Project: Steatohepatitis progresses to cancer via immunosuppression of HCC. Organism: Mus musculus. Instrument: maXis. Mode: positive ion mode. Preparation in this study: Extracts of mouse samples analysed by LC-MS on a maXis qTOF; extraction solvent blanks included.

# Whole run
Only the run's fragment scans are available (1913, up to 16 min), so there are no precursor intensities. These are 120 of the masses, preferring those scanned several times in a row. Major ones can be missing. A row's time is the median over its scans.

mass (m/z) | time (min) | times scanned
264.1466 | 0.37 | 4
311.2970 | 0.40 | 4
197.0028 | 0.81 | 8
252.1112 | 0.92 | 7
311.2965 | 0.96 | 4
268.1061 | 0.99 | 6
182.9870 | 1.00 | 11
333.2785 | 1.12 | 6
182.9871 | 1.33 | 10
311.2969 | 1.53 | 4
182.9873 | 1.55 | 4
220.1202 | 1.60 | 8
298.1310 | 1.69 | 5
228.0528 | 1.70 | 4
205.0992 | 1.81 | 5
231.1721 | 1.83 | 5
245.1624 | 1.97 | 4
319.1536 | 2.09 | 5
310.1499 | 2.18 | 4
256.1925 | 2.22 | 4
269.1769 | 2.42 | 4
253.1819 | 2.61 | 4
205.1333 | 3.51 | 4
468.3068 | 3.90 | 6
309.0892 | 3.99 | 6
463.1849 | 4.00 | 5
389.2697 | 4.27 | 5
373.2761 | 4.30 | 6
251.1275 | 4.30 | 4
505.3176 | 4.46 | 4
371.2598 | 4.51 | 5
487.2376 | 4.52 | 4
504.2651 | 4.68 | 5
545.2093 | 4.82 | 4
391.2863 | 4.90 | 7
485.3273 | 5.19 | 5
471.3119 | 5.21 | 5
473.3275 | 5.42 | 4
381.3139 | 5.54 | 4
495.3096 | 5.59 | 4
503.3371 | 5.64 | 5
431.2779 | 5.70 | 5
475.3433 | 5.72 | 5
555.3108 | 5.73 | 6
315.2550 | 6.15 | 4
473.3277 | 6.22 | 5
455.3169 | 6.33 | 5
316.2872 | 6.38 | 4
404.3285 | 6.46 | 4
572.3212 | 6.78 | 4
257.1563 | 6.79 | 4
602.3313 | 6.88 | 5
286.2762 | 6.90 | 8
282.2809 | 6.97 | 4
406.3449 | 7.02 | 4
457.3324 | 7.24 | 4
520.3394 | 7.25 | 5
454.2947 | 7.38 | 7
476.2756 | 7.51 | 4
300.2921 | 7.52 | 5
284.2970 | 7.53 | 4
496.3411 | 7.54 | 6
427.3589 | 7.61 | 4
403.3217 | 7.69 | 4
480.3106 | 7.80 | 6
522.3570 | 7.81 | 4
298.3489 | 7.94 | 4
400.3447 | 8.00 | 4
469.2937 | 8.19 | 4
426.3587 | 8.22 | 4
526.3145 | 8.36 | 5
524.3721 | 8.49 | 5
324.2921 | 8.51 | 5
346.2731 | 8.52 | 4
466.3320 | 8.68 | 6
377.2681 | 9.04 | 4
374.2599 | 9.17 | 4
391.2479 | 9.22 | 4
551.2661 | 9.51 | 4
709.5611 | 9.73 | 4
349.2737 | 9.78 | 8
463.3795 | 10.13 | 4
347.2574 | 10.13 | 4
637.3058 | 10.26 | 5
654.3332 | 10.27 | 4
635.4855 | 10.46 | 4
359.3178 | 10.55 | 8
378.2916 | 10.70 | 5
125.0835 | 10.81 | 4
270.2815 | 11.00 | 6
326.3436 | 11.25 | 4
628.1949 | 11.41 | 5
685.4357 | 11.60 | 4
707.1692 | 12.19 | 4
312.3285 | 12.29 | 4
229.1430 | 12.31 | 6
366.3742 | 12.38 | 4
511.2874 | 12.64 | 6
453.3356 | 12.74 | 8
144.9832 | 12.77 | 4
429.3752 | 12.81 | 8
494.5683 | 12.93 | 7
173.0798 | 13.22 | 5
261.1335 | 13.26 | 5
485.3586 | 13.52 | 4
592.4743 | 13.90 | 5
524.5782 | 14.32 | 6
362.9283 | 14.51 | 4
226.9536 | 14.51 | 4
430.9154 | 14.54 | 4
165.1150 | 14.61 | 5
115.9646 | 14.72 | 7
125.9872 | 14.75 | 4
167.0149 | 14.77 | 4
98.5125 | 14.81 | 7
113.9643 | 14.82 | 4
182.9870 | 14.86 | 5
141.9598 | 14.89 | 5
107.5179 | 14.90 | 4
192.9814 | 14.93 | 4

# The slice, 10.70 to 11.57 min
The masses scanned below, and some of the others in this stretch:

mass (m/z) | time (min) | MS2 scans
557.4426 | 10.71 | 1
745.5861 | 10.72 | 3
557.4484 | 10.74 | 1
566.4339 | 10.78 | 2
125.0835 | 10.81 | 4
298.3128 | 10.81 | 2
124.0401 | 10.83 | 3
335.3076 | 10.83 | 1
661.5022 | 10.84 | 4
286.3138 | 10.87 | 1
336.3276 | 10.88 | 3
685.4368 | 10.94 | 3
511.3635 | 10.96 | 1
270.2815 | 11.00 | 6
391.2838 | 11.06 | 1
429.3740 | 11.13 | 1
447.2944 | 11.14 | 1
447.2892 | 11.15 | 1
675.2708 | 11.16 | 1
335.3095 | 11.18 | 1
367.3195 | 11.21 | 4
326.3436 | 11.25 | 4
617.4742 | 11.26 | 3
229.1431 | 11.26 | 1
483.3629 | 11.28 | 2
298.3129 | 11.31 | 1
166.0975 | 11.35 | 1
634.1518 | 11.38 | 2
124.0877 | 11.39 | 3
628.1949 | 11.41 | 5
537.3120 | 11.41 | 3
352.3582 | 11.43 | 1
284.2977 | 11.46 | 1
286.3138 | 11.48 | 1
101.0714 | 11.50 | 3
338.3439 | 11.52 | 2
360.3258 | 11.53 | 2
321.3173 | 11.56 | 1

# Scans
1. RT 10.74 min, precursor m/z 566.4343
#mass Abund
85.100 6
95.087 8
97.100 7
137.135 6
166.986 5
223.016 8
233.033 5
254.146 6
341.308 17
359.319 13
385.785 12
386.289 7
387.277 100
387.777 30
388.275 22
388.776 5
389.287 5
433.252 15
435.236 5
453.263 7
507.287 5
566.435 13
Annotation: By mass alone: 97.100 C7H13+, 95.087 C7H11+, 85.100 C6H13+. Formula: undetermined. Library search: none.

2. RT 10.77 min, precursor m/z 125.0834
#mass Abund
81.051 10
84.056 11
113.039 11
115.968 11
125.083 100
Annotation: Tentative composition C5H9N4+. This scan alone may not settle the call.

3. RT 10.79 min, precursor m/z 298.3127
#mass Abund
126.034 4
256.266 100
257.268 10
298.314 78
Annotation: Mass differences fit C3H6 to 256.266. Tentative formulas, best first: C19H40NO+, score 0.43. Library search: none.

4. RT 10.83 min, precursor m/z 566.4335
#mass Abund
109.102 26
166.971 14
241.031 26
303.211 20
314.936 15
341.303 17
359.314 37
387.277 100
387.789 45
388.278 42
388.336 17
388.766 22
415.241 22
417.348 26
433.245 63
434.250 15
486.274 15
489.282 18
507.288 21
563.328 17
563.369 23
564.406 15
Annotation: By mass alone: 109.102 C8H13+. Formula: undetermined. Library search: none.

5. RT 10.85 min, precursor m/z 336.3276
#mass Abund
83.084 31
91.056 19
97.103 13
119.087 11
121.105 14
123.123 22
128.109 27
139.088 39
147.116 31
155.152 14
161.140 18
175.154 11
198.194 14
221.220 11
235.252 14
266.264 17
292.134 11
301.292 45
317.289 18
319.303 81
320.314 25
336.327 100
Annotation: Tentative composition C22H42NO+. This scan alone may not settle the call.

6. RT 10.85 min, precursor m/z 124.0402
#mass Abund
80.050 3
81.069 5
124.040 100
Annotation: The ion is C6H6NO2+. This scan alone may not settle the call.

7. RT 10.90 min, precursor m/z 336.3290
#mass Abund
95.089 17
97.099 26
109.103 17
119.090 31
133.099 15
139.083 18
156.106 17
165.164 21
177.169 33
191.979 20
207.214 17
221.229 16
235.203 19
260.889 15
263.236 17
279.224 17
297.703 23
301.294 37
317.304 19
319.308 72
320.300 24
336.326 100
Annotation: Tentative composition C22H42NO+. This scan alone may not settle the call.

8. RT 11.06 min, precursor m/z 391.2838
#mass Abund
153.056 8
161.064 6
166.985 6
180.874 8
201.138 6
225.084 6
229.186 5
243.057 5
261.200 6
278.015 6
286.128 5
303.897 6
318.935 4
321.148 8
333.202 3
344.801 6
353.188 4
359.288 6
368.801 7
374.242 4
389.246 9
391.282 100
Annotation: Tentative composition C22H40NaO4+. Another ion of the same compound would help confirm this.

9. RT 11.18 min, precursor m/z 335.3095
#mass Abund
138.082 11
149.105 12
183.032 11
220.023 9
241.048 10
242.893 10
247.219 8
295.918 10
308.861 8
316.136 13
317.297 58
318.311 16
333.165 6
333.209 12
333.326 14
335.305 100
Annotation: Tentative composition C21H39N2O+. This scan alone may not settle the call.

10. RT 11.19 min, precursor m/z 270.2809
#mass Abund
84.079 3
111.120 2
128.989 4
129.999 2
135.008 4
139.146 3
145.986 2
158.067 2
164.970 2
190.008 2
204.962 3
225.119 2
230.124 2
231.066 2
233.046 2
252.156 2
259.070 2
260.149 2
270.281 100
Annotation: Tentative composition C17H36NO+. This scan alone may not settle the call.

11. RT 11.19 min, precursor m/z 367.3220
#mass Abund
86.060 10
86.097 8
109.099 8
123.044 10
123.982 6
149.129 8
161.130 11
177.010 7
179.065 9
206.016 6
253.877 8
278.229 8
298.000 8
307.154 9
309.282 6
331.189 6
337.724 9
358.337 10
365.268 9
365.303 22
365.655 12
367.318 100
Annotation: By mass alone: 86.097 C5H12N+, 86.060 C4H8NO+. Possible markers: 86.097 (leucine or isoleucine immonium). Formula: undetermined. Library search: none.

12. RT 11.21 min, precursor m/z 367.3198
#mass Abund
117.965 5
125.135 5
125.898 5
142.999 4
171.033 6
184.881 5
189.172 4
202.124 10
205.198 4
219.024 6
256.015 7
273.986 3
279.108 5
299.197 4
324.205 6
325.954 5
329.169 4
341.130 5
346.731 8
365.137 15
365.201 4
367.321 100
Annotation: Tentative composition C21H44NaO3+. This scan alone may not settle the call.

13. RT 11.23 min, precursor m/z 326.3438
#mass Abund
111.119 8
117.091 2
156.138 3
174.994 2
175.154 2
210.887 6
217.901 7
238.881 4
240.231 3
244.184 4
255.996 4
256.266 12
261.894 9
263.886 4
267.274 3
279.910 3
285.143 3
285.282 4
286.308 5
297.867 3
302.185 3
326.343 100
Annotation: Tentative composition C21H44NO+. This scan alone may not settle the call.

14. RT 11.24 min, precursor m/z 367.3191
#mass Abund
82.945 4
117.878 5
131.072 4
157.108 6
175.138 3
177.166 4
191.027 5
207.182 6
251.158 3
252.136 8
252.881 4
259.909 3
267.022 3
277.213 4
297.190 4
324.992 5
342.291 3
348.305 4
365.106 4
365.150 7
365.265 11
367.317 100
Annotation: Tentative composition C21H44NaO3+. This scan alone may not settle the call.

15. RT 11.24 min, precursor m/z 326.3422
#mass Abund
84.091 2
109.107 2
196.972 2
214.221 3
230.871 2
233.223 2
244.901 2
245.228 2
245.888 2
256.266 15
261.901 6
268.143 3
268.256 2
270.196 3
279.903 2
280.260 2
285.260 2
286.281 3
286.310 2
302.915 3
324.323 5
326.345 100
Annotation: Tentative composition C21H44NO+. This scan alone may not settle the call.

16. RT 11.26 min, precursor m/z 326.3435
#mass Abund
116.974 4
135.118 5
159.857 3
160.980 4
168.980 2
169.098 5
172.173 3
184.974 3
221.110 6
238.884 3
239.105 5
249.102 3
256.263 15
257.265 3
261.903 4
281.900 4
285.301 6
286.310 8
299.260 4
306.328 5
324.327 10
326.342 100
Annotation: Tentative composition C21H44NO+. This scan alone may not settle the call.

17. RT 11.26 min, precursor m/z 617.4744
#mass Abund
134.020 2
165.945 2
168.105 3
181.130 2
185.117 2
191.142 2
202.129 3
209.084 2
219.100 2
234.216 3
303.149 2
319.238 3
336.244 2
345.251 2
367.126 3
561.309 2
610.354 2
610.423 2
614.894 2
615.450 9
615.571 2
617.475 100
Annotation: Tentative composition C36H66NaO6+. This scan alone may not settle the call.

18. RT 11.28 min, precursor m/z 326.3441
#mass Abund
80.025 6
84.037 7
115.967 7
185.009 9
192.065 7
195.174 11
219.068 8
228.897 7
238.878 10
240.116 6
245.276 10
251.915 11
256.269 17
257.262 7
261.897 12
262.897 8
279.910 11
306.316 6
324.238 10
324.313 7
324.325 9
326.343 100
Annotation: The ion is C21H44NO+. This scan alone may not settle the call.

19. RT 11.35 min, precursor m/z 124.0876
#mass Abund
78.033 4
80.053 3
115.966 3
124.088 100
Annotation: The ion is C6H10N3+. This scan alone may not settle the call.

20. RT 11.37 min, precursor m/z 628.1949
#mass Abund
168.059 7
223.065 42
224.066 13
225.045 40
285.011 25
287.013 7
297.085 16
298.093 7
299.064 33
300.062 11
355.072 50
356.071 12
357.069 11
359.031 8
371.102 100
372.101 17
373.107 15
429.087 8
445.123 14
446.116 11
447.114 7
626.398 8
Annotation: Reads as siloxane background ion.

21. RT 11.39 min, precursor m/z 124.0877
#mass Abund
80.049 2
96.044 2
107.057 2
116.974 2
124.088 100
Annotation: The ion is C6H10N3+. This scan alone may not settle the call.

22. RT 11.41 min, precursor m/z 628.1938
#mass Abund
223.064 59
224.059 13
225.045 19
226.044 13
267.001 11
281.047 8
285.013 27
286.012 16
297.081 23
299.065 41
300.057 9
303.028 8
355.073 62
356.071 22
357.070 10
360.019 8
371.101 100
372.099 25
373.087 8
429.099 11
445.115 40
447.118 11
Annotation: Reads as siloxane background ion.

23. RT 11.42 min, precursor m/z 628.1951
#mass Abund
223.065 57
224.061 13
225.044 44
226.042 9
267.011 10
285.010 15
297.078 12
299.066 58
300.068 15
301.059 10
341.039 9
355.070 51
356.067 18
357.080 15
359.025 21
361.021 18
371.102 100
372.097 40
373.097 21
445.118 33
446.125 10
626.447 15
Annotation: Reads as siloxane background ion.

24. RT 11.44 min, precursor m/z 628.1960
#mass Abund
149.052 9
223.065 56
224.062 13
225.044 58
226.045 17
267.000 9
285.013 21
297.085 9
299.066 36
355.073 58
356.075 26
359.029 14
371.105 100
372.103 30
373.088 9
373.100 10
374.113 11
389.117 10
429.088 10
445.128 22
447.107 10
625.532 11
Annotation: Reads as siloxane background ion.

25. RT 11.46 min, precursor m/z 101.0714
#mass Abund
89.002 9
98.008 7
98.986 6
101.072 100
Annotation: Tentative composition C4H9N2O+.

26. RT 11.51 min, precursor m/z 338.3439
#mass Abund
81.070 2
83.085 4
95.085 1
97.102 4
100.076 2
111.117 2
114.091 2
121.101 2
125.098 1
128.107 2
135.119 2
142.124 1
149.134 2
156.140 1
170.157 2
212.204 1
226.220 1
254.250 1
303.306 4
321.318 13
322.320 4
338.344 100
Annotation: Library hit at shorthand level: FA 22:1 amide | C22H43NO | [M+H]+.
Peak assignments:
m/z 338.344 C22H44NO+ precursor
m/z 321.318 C22H41O+ loss of NH3
m/z 303.306 C22H39+ loss of H2O + NH3
m/z 156.140 C9H18NO+
m/z 149.134 C11H17+
m/z 142.124 C8H16NO+
m/z 128.107 C7H14NO+
m/z 121.101 C9H13+
m/z 114.091 C6H12NO+
m/z 111.117 C8H15+
m/z 100.076 C5H10NO+
m/z 97.102 C7H13+
m/z 95.085 C7H11+
m/z 83.085 C6H11+
m/z 81.070 C6H9+

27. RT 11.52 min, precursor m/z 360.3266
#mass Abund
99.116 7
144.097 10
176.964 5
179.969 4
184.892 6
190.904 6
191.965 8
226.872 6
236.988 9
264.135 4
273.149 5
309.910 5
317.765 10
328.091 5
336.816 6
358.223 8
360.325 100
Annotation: Elutes with scan 26, and together they fit one molecule, C22H43NO, as [M+H]+ there and [M+Na]+ here. The ion is then C22H43NNaO+.

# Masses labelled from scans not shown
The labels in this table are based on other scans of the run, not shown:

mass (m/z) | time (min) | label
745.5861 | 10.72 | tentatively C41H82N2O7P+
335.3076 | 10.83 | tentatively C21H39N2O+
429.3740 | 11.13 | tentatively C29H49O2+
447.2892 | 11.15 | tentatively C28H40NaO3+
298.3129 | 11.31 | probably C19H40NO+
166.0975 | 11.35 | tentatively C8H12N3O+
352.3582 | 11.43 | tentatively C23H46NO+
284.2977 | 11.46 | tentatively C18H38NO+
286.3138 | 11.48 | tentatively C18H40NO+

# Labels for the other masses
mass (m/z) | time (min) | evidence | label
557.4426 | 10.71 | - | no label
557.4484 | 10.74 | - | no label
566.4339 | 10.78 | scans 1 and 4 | no label
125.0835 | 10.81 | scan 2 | tentatively C5H9N4+
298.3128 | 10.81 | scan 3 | no label
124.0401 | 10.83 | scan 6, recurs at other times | probably C6H6NO2+ (perhaps background, or a peak's tail)
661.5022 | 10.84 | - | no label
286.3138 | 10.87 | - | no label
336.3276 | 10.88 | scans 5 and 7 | tentatively C22H42NO+
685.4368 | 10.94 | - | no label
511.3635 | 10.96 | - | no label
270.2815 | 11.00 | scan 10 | tentatively C17H36NO+
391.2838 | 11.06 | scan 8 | tentatively C22H40NaO4+
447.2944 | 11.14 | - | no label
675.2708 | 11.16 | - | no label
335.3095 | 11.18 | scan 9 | tentatively C21H39N2O+
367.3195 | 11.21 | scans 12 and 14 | tentatively C21H44NaO3+
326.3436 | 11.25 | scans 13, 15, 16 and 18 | tentatively C21H44NO+
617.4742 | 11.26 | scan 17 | tentatively C36H66NaO6+
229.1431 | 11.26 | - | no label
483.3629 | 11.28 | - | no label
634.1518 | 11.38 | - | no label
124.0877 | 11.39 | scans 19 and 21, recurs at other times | probably C6H10N3+ (perhaps background, or a peak's tail)
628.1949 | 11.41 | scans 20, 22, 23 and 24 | probably a siloxane background ion
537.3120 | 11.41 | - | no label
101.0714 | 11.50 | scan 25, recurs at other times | tentatively C4H9N2O+ (perhaps background, or a peak's tail)
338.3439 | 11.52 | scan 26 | putatively FA 22:1 amide, C22H43NO [M+H]+, usually a lab contaminant
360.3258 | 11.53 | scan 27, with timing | probably [M+Na]+ of the molecule that gives 338.3439 (putatively FA 22:1 amide), usually a lab contaminant
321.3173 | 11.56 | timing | probably [M+H-NH3]+ of the molecule that gives 338.3439 (putatively FA 22:1 amide), usually a lab contaminant

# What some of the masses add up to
- At 11.52 min, 3 masses probably come from one molecule, putatively FA 22:1 amide (C22H43NO), usually a lab contaminant: 338.3439 [M+H]+, 360.3258 [M+Na]+ and 321.3173 [M+H-NH3]+.